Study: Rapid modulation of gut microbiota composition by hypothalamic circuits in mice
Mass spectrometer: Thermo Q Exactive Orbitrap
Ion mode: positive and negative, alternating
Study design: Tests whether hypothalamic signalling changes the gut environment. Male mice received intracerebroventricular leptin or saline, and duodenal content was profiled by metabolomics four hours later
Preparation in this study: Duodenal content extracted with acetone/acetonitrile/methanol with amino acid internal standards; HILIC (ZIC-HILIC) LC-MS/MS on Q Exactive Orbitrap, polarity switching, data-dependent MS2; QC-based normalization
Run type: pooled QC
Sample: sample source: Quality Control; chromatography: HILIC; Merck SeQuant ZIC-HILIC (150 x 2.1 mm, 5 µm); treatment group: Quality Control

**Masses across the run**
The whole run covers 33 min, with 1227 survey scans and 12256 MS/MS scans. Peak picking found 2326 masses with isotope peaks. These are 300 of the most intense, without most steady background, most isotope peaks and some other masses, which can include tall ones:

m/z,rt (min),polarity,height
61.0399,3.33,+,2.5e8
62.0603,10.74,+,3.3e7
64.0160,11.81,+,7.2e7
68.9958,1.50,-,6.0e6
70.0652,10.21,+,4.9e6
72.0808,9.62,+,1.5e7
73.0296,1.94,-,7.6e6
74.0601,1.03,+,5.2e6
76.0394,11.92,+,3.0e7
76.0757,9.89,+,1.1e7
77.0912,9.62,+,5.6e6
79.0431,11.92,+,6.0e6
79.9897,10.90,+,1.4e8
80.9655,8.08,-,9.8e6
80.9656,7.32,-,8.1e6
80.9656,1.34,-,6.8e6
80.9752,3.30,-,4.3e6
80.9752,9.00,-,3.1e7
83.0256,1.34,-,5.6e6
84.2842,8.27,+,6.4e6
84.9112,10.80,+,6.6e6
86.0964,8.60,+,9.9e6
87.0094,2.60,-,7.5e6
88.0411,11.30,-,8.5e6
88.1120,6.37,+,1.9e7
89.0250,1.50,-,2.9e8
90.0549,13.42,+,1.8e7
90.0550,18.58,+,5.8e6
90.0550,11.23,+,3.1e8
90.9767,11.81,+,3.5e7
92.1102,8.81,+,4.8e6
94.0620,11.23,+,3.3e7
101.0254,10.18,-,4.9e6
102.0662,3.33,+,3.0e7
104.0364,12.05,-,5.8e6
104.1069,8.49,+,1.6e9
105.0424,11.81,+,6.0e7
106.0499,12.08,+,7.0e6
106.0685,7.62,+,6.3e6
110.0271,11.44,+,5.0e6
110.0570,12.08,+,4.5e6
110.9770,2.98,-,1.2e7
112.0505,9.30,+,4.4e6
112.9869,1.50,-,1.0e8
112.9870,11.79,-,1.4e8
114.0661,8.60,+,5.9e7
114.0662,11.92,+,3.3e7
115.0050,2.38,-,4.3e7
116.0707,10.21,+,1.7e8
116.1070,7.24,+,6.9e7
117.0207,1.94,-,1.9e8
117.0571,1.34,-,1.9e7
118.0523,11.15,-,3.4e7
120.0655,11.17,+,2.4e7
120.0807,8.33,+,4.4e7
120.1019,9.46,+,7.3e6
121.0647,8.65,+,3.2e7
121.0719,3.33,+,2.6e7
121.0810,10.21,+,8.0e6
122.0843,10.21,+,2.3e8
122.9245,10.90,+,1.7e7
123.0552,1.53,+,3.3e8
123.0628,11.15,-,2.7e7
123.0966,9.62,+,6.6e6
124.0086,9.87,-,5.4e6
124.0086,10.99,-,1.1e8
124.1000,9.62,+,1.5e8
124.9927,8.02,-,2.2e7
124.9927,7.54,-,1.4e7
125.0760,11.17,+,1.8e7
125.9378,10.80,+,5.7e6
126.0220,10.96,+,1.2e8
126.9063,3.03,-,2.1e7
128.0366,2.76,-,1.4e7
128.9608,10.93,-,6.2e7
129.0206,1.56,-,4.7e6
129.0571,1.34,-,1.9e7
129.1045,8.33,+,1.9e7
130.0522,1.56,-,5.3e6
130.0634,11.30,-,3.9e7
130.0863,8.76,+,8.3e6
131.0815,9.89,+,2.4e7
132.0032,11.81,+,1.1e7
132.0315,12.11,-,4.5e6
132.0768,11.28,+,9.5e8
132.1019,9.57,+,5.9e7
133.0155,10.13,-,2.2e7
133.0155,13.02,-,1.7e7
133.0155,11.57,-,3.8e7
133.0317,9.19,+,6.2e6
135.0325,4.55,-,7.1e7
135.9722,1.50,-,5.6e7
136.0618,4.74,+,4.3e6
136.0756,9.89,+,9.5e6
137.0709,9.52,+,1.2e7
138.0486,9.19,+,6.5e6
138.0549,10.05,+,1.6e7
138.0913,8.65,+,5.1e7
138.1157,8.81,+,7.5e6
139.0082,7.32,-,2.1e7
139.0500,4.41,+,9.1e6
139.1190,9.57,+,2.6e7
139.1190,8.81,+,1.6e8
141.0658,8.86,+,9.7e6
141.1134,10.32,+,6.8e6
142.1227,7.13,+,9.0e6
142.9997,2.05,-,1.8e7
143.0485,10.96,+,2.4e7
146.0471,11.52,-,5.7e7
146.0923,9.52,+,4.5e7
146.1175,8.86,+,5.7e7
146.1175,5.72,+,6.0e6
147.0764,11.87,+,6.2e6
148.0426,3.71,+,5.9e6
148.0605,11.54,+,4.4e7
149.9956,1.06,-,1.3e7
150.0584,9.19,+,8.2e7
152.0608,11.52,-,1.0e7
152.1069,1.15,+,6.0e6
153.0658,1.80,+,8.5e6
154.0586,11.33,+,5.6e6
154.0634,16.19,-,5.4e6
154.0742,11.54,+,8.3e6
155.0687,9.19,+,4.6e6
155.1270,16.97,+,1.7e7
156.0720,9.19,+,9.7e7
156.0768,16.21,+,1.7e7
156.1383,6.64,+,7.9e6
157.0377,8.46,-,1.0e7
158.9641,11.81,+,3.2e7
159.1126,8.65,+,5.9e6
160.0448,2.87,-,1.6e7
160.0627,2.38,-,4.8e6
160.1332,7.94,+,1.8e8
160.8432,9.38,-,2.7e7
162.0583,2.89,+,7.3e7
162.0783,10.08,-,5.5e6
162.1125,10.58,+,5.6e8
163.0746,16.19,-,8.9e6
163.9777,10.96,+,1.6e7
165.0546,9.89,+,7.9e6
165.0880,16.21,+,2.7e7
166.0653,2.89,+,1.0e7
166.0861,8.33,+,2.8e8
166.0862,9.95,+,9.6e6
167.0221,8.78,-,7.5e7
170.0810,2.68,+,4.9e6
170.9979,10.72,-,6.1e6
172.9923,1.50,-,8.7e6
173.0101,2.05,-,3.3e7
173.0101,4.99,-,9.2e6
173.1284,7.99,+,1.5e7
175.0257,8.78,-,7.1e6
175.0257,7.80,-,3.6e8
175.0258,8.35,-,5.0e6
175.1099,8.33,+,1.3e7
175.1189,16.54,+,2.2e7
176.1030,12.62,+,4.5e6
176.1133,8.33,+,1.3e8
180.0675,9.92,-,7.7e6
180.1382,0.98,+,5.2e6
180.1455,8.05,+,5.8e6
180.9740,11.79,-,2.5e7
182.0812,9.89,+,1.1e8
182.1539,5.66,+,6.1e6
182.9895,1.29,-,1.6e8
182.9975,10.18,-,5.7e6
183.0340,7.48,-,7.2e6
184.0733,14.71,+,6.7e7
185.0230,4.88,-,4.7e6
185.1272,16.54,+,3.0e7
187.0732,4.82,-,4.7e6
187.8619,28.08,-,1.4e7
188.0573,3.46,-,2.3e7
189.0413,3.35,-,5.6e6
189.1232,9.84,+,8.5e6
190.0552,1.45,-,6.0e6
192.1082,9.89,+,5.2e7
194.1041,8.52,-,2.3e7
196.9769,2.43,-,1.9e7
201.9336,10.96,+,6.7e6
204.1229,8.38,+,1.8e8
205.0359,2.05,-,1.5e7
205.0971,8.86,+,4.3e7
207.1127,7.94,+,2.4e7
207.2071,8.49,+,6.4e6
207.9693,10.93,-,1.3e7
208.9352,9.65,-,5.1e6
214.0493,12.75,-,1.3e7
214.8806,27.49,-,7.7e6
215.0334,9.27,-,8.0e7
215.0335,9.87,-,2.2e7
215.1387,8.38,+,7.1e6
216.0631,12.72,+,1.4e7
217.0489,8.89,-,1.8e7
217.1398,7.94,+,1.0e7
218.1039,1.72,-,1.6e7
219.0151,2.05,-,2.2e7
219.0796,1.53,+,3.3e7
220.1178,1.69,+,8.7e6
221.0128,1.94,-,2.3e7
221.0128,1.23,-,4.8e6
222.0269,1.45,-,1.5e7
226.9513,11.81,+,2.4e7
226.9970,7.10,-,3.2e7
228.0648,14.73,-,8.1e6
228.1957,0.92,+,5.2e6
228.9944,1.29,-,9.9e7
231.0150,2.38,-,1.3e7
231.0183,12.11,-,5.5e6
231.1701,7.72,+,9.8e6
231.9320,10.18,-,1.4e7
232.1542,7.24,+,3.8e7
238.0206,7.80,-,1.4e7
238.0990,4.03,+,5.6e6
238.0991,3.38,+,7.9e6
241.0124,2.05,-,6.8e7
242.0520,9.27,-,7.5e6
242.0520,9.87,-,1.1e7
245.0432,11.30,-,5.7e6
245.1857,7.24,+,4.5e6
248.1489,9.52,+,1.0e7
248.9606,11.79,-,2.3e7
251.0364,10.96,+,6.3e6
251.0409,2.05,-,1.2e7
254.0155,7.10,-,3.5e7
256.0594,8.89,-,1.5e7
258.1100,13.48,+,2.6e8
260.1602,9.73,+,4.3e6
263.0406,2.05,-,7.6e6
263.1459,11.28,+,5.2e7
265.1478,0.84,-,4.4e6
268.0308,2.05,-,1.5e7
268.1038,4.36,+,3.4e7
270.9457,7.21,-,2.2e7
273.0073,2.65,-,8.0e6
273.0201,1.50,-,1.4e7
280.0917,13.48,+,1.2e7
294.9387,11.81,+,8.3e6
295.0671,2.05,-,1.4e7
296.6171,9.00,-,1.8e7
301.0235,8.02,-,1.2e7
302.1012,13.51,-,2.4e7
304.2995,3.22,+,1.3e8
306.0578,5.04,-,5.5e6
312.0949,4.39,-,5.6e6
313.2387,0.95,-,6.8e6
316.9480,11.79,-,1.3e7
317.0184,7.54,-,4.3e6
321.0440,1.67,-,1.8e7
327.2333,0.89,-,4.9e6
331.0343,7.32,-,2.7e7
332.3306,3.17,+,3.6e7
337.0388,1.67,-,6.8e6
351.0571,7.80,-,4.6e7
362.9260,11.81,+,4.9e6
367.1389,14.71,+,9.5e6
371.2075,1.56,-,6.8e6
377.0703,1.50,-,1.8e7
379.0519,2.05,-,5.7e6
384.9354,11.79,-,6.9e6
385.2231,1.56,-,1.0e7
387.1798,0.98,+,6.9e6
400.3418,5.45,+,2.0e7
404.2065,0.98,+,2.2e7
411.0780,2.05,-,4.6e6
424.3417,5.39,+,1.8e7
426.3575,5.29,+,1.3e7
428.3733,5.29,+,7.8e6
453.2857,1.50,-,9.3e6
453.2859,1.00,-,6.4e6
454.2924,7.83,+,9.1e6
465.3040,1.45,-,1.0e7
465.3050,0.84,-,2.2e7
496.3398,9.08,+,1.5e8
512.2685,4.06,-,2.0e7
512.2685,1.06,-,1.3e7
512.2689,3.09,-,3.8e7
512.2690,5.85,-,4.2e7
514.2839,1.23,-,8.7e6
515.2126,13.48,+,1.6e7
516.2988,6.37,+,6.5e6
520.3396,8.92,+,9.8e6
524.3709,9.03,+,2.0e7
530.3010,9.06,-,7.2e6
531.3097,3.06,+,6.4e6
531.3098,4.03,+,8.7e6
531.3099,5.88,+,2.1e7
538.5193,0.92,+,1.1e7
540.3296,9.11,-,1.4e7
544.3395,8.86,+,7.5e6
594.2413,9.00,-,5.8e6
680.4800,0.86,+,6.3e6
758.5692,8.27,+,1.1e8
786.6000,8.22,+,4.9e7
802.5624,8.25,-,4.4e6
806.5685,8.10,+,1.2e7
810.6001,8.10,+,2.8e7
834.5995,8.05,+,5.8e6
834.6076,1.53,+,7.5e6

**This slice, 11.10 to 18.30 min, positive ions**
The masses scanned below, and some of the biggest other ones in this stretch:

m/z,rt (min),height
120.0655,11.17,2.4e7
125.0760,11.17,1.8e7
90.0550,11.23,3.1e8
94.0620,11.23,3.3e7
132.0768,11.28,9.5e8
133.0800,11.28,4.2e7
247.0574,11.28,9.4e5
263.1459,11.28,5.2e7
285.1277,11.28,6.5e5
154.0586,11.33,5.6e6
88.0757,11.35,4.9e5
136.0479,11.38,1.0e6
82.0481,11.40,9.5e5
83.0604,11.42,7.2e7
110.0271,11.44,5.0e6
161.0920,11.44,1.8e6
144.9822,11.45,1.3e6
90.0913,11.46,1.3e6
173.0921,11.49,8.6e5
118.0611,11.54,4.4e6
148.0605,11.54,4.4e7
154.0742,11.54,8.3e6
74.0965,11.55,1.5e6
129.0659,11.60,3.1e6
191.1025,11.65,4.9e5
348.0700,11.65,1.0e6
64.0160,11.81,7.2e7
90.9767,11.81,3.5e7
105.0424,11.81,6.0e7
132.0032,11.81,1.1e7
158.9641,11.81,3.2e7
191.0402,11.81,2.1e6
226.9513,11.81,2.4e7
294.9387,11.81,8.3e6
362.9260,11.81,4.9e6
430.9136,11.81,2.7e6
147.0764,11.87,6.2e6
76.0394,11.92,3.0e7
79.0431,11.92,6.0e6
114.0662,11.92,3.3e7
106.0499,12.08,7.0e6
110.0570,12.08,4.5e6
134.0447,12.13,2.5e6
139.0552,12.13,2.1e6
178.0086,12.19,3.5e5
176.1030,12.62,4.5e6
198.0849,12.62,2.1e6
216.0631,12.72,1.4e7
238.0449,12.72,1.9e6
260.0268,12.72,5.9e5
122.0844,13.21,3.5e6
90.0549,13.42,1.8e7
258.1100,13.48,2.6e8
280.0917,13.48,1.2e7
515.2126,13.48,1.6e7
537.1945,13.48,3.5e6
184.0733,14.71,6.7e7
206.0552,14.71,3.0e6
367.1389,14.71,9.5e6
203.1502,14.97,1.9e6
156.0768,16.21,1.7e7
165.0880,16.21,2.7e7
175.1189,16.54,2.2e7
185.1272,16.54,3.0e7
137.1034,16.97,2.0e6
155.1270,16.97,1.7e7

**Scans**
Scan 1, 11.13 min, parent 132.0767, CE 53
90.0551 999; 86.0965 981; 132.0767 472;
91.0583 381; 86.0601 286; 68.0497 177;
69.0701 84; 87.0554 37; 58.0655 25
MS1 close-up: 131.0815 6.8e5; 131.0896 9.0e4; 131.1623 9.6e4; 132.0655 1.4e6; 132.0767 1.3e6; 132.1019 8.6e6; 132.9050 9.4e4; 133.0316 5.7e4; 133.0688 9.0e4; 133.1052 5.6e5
Likely Creatine, CN(CC(=O)O)C(=N)N (C4H9N3O2, [M+H]+). The spectrum may be mixed.

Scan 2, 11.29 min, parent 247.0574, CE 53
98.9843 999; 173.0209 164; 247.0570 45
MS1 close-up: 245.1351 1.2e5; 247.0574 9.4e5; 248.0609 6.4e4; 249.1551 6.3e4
Likely glycero-3-phospho-(1'-glycerol), O=P(O)(OCC(O)CO)OCC(O)CO (C6H15O8P, [M+H]+). (p = 0.72).
Chance of each structure for C6H15O8P [M+H]+:
- glycero-3-phospho-(1'-glycerol), O=P(O)(OCC(O)CO)OCC(O)CO, p=0.72
- O=P(O)(OCC(O)CO)OC(CO)CO, p=0.04
- none of these, p=0.24
Annotated peaks:
- 247.0570: C6H16O8P+ (precursor)
- 173.0209: C3H10O6P+ loss of C3H6O2
- 98.9843: H4O4P+ loss of C6H12O4

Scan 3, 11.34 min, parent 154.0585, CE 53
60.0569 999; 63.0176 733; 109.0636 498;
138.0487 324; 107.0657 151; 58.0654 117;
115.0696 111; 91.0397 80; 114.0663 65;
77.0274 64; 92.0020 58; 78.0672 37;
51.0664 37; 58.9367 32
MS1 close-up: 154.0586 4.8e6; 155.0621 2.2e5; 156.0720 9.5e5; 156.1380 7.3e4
This mass peaks at the same time as that of scan 1, and together they fit one molecule, C4H9N3O2, as [M+H]+ there and [M+Na]+ here. So this ion is probably C4H9N3NaO2+.

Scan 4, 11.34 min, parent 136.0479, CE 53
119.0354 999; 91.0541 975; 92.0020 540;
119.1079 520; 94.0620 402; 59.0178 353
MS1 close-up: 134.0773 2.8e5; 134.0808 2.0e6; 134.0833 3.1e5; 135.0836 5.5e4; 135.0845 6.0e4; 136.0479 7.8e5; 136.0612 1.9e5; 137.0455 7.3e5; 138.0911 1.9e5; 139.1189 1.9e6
The ion is C4H7N3NaO+. This ion alone may not settle the call.

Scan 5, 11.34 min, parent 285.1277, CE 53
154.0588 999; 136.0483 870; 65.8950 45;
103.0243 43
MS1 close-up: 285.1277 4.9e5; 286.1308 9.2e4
This mass peaks at the same time as that of scan 1, and the two masses fit one molecule, C4H9N3O2, as [M+H]+ there and [2M+Na]+ here. So this ion is probably C8H18N6NaO4+.
Annotated peaks:
- 154.0588: C4H9N3NaO2+ loss of C4H9N3O2
- 136.0483: C4H7N3NaO+ loss of C4H11N3O3

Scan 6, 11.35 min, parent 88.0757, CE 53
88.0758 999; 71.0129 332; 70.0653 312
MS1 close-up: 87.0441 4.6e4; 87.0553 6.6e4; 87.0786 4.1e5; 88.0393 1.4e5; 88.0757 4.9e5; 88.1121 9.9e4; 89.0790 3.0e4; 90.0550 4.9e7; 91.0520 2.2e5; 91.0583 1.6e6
Likely formula C4H9NO ([M+H]+, ion C4H10NO+).

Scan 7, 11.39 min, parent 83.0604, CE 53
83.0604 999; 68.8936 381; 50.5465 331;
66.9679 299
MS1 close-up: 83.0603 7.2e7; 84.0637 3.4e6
Ion formula probably C4H7N2+. A better scan would help confirm this. Some main peaks are unassigned, so the spectrum may be mixed.

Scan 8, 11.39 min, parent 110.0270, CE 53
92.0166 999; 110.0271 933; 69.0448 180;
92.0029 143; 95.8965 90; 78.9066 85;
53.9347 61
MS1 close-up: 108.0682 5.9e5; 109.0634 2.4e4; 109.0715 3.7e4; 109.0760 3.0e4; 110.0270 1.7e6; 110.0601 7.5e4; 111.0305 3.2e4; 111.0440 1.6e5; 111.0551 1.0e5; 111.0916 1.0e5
Likely formula C2H7NO2S ([M+H]+, ion C2H8NO2S+). (p = 0.97).
Chance of each structure for C2H7NO2S [M+H]+:
- Hypotaurine, NCCS(=O)O, p=0.21
- none of these, p=0.79
Annotated peaks:
- 110.0271: C2H8NO2S+ (precursor)
- 92.0166: C2H6NOS+ loss of H2O

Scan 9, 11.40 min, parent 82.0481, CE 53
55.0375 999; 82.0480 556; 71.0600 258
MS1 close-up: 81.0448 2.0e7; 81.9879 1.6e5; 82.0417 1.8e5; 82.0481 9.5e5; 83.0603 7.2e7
The ion is C4H5N2+. The selected precursor is its M+1 isotope peak.

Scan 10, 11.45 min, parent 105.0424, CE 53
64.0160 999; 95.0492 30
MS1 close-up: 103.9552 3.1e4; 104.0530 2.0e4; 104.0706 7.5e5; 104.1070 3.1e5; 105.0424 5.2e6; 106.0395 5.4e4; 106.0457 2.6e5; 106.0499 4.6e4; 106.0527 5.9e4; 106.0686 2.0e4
Ion formula probably C4H6N2Na+. This ion alone may not settle the call. (p = 0.89).
Annotated peaks:
- 64.0160: C2H3NNa+ loss of C2H3N

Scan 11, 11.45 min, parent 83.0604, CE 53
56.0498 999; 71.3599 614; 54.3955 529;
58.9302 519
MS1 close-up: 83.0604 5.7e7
The ion is C4H7N2+. A better scan would help confirm this. Some main peaks are unassigned, so the spectrum may be mixed.

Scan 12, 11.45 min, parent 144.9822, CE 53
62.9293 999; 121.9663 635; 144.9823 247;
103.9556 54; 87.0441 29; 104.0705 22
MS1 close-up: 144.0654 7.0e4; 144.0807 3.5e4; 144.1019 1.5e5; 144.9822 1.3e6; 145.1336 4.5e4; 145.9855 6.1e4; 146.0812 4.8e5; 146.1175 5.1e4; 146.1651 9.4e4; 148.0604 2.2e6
Reads as inorganic or metal-containing ion. (p = 0.80)

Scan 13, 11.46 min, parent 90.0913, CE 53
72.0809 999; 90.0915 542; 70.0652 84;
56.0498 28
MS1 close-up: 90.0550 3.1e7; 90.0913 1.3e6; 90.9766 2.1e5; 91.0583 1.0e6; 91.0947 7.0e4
Likely Dimethylethanolamine, CN(C)CCO (C4H11NO, [M+H]+). (p = 0.77) Class: Organonitrogen compounds. The spectrum may be mixed.
Chance of each structure for C4H11NO [M+H]+:
- Dimethylethanolamine, CN(C)CCO, p=0.77
- none of these, p=0.23
Annotated peaks:
- 90.0915: C4H12NO+ (precursor)
- 72.0809: C4H10N+ loss of H2O

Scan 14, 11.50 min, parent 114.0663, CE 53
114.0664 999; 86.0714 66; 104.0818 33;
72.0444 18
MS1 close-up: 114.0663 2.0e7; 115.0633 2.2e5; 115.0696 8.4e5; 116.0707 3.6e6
Likely Creatinine, CN1CC(=O)NC1=N (C4H7N3O, [M+H]+). (p = 0.71).
Chance of each structure:
- Creatinine, CN1CC(=O)NC1=N as [M+H]+, p=0.71
- Creatine, CN(CC(=O)O)C(=N)N as [M+H-H2O]+, p=0.05
- none of these, p=0.24
Annotated peaks:
- 114.0664: C4H8N3O+ (precursor)
- 86.0714: C3H8N3+ loss of CO
- 72.0444: C3H6NO+ loss of CH2N2

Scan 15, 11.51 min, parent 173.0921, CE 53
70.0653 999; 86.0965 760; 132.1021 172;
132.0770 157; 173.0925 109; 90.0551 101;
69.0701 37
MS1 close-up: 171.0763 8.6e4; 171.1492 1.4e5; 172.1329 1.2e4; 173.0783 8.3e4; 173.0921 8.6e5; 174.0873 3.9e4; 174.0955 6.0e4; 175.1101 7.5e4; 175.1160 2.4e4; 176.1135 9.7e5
Likely formula C7H12N2O3 ([M+H]+, ion C7H13N2O3+). (p = 0.78).
Annotated peaks:
- 173.0925: C7H13N2O3+ (precursor)
- 90.0551: C3H8NO2+ loss of C4H5NO
- 86.0965: C5H12N+ loss of C2HNO3
- 70.0653: C4H8N+ loss of C3H5NO3

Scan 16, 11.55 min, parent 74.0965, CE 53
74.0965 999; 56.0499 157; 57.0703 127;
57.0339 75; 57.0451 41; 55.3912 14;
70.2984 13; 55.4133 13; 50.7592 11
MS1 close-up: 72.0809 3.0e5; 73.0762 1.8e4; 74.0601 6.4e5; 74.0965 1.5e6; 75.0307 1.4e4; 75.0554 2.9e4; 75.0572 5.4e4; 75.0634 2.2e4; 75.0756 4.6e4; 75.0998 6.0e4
The ion is C4H12N+.

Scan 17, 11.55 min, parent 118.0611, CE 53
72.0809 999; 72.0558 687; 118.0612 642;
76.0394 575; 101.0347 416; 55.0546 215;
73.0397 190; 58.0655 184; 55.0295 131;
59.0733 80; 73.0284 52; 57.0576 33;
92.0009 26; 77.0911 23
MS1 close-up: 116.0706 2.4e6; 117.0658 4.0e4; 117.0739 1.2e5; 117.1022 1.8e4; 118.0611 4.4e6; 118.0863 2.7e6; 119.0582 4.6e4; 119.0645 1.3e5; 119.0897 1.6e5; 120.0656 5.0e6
Likely formula C3H7N3O2 ([M+H]+, ion C3H8N3O2+). (p = 0.97). Class: Carboxylic acids and derivatives.
Annotated peaks:
- 118.0612: C3H8N3O2+ (precursor)
- 101.0347: C3H5N2O2+ loss of NH3
- 76.0394: C2H6NO2+ loss of CH2N2
- 73.0397: C2H5N2O+ loss of CH3NO
- 55.0295: C2H3N2+ loss of CH5NO2

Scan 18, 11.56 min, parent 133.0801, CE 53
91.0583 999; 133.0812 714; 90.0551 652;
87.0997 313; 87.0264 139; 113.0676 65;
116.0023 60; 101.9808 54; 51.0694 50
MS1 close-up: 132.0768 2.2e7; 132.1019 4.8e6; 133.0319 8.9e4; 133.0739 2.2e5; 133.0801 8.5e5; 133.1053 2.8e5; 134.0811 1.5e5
The ion is C4H10N3O2+. The selected precursor is its M+1 isotope peak.

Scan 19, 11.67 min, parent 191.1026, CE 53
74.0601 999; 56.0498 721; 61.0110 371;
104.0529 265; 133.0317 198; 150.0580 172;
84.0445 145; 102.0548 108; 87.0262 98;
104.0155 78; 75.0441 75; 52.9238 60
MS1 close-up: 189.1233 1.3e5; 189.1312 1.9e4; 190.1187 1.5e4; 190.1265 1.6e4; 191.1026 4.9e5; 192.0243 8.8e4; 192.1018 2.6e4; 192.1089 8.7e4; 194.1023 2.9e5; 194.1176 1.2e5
Likely formula C7H14N2O4 ([M+H]+, ion C7H15N2O4+). (p = 0.97). Class: Carboxylic acids and derivatives.
Chance of each structure for C7H14N2O4 [M+H]+:
- alanyl-threonine, CC(N)C(=O)NC(C(=O)O)C(C)O, p=0.17
- H-thr-ala-oh, CC(NC(=O)C(N)C(C)O)C(=O)O, p=0.08
- none of these, p=0.75
Annotated peaks:
- 102.0548: C4H8NO2+ loss of C3H7NO2
- 84.0445: C4H6NO+ loss of C3H9NO3
- 75.0441: C3H7O2+ loss of C4H8N2O2
- 74.0601: C3H8NO+ loss of C4H7NO3
- 56.0498: C3H6N+ loss of C4H9NO4

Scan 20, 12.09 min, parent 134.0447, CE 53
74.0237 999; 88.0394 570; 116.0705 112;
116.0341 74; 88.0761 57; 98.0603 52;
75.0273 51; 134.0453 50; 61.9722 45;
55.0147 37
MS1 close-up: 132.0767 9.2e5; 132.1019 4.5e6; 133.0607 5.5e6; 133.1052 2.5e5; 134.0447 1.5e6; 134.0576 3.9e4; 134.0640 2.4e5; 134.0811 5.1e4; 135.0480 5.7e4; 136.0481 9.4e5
C4H7NO4, seen as [M+H]+; assigned to Aspartic acid, NC(CC(=O)O)C(=O)O. (p = 0.95). Class: Carboxylic acids and derivatives.
Chance of each structure for C4H7NO4 [M+H]+:
- Aspartic acid, NC(CC(=O)O)C(=O)O, p=0.95
- none of these, p=0.05
Annotated peaks:
- 134.0453: C4H8NO4+ (precursor)
- 116.0341: C4H6NO3+ loss of H2O
- 88.0394: C3H6NO2+ loss of CH2O2
- 74.0237: C2H4NO2+ loss of C2H4O2

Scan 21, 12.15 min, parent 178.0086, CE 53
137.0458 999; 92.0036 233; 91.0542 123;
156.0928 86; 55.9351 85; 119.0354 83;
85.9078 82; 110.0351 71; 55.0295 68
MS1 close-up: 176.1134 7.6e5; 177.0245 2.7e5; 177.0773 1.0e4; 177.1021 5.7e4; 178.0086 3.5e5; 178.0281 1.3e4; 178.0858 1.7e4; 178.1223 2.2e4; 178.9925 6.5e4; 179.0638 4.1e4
Appears at about the same time as scan 20, and the two masses fit one molecule, C4H7NO4, as [M+H]+ there and [M+2Na-H]+ here. Without that clue: No annotation.

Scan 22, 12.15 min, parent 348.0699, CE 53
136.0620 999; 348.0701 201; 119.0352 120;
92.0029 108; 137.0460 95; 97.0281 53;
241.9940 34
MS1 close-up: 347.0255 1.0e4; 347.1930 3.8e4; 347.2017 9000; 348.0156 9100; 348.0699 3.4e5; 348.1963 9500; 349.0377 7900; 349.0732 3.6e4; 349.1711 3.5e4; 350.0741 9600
Likely adenosine 5'-monophosphate, Nc1ncnc2c1ncn2C1OC(COP(=O)(O)O)C(O)C1O (C10H14N5O7P, [M+H]+). (p = 0.80). Class: Purine nucleotides.
Chance of each structure for C10H14N5O7P [M+H]+:
- adenosine 5'-monophosphate, Nc1ncnc2c1ncn2C1OC(COP(=O)(O)O)C(O)C1O, p=0.80
- 3'-AMP, Nc1ncnc2c1ncn2C1OC(CO)C(OP(=O)(O)O)C1O, p=0.03
- none of these, p=0.17
Annotated peaks:
- 348.0701: C10H15N5O7P+ (precursor)
- 137.0460: C5H5N4O+
- 136.0620: C5H6N5+ protonated adenine
- 119.0352: C5H3N4+
- 97.0281: C5H5O2+

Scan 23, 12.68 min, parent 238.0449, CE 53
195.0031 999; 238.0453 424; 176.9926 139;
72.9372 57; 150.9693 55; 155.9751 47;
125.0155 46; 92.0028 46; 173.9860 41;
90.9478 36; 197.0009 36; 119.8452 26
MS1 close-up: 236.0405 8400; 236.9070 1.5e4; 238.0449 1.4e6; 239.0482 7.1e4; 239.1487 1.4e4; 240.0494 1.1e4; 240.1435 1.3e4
Likely glycerol-3-phosphoethanolamine, NCCOP(=O)(O)OCC(O)CO (C5H14NO6P, [M+Na]+). (p = 0.79). Class: Glycerophospholipids.
Chance of each structure for C5H14NO6P [M+Na]+:
- glycerol-3-phosphoethanolamine, NCCOP(=O)(O)OCC(O)CO, p=0.79
- none of these, p=0.21
Annotated peaks:
- 238.0453: C5H14NNaO6P+ (precursor)
- 195.0031: C3H9NaO6P+ loss of C2H5N
- 176.9926: C3H7NaO5P+ loss of C2H7NO

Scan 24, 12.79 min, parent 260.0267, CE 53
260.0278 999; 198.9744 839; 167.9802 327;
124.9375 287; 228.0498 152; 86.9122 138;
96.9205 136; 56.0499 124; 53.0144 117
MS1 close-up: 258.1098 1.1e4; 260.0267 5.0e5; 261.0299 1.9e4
Appears at about the same time as scan 23, and the two masses fit one molecule, C5H14NO6P, as [M+Na]+ there and [M+2Na-H]+ here. From this scan alone: Reads as inorganic or metal-containing ion. (p = 0.80)

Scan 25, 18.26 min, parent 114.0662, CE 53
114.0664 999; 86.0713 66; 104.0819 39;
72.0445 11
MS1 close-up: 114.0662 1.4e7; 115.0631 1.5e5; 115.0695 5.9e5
Likely Creatinine, CN1CC(=O)NC1=N (C4H7N3O, [M+H]+). (p = 0.71).
Chance of each structure:
- Creatinine, CN1CC(=O)NC1=N as [M+H]+, p=0.71
- Creatine, CN(CC(=O)O)C(=N)N as [M+H-H2O]+, p=0.05
- none of these, p=0.24
Annotated peaks:
- 114.0664: C4H8N3O+ (precursor)
- 86.0713: C3H8N3+ loss of CO
- 72.0445: C3H6NO+ loss of CH2N2

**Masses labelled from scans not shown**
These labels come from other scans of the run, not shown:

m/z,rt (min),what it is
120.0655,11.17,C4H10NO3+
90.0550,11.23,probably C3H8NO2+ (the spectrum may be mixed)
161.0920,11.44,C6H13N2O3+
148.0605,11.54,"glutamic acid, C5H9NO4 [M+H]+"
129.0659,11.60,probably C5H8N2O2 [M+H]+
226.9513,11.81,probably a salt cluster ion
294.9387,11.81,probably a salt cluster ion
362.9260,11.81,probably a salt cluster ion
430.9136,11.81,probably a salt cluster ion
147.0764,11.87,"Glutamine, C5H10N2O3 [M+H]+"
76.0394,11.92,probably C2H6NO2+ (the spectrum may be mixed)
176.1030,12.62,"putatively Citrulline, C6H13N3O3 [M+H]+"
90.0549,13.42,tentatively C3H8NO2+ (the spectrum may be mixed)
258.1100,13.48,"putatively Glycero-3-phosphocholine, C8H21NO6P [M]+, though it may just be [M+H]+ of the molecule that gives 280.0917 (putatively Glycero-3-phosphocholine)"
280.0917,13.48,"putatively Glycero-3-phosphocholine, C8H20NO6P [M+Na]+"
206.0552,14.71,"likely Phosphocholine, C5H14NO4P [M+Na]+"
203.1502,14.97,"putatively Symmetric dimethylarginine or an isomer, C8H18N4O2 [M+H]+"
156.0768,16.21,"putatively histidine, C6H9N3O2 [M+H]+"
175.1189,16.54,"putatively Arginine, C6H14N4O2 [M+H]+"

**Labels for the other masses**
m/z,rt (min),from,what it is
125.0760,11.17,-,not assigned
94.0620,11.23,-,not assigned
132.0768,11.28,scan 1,"likely Creatine, C4H9N3O2 [M+H]+ (the spectrum may be mixed)"
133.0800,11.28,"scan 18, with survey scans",probably an isotope peak of 132.0768
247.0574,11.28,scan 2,"likely glycero-3-phospho-(1'-glycerol), C6H15O8P [M+H]+"
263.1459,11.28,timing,probably [2M+H]+ of the molecule that gives 132.0768 (likely Creatine)
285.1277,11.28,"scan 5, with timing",probably [2M+Na]+ of the molecule that gives 132.0768 (likely Creatine)
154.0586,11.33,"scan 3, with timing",probably [M+Na]+ of the molecule that gives 132.0768 (likely Creatine)
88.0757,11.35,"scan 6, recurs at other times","probably C4H9NO [M+H]+ (perhaps background, or a peak's tail)"
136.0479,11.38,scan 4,probably C4H7N3NaO+
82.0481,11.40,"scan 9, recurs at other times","perhaps an isotope peak of C4H5N2+ (perhaps background, or a peak's tail)"
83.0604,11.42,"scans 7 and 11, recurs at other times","tentatively C4H7N2+ (the spectrum may be mixed) (perhaps background, or a peak's tail)"
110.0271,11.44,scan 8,probably C2H7NO2S [M+H]+
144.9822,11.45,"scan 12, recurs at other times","probably an inorganic or metal-containing ion (perhaps background, or a peak's tail)"
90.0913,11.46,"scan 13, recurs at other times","likely Dimethylethanolamine, C4H11NO [M+H]+ (the spectrum may be mixed) (perhaps background, or a peak's tail)"
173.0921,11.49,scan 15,probably C7H12N2O3 [M+H]+
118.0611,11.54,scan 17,probably C3H7N3O2 [M+H]+
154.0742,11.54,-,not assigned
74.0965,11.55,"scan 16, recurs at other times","probably C4H12N+ (perhaps background, or a peak's tail)"
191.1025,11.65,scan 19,probably C7H14N2O4 [M+H]+
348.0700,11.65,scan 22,"likely adenosine 5'-monophosphate, C10H14N5O7P [M+H]+"
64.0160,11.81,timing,probably an in-source fragment of the molecule that gives 105.0424 (tentatively C4H6N2Na+)
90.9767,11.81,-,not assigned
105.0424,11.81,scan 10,tentatively C4H6N2Na+
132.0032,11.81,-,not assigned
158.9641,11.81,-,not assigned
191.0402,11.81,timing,probably [M+2Na-H]+ of the molecule that gives 147.0764 (Glutamine)
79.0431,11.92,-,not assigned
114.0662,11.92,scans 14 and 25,"likely Creatinine, C4H7N3O [M+H]+"
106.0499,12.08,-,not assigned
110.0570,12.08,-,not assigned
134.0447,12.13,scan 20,"Aspartic acid, C4H7NO4 [M+H]+"
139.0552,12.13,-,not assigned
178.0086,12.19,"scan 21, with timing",probably [M+2Na-H]+ of the molecule that gives 134.0447 (Aspartic acid)
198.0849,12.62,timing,probably [M+Na]+ of the molecule that gives 176.1030 (putatively Citrulline)
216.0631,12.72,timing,probably [M+H]+ of the molecule that gives 238.0449 (likely glycerol-3-phosphoethanolamine)
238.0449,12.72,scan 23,"likely glycerol-3-phosphoethanolamine, C5H14NO6P [M+Na]+"
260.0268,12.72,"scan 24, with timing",probably [M+2Na-H]+ of the molecule that gives 238.0449 (likely glycerol-3-phosphoethanolamine)
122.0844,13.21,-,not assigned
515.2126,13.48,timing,probably [2M+H]+ of the molecule that gives 280.0917 (putatively Glycero-3-phosphocholine)
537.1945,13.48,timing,probably [2M+Na]+ of the molecule that gives 280.0917 (putatively Glycero-3-phosphocholine)
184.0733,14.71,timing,probably [M+H]+ of the molecule that gives 206.0552 (likely Phosphocholine)
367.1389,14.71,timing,probably [2M+H]+ of the molecule that gives 206.0552 (likely Phosphocholine)
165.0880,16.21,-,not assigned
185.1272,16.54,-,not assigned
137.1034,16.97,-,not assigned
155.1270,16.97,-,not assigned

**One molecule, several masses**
- At 11.28 min, 4 masses probably come from one molecule, likely Creatine (C4H9N3O2): 132.0768 [M+H]+, 154.0586 [M+Na]+, 263.1459 [2M+H]+ and 285.1277 [2M+Na]+.
- At 11.87 min, 2 masses probably come from one molecule, Glutamine (C5H10N2O3): 147.0764 [M+H]+ and 191.0402 [M+2Na-H]+.
- At 12.13 min, 2 masses probably come from one molecule, Aspartic acid (C4H7NO4): 134.0447 [M+H]+ and 178.0086 [M+2Na-H]+.
- At 12.62 min, 2 masses probably come from one molecule, putatively Citrulline (C6H13N3O3): 176.1030 [M+H]+ and 198.0849 [M+Na]+.
- At 12.72 min, 3 masses probably come from one molecule, likely glycerol-3-phosphoethanolamine (C5H14NO6P): 238.0449 [M+Na]+, 216.0631 [M+H]+ and 260.0268 [M+2Na-H]+.
- At 13.48 min, 3 masses probably come from one molecule, putatively Glycero-3-phosphocholine (C8H20NO6P): 280.0917 [M+Na]+, 515.2126 [2M+H]+ and 537.1945 [2M+Na]+.
- At 14.71 min, 3 masses probably come from one molecule, likely Phosphocholine (C5H14NO4P): 206.0552 [M+Na]+, 184.0733 [M+H]+ and 367.1389 [2M+H]+.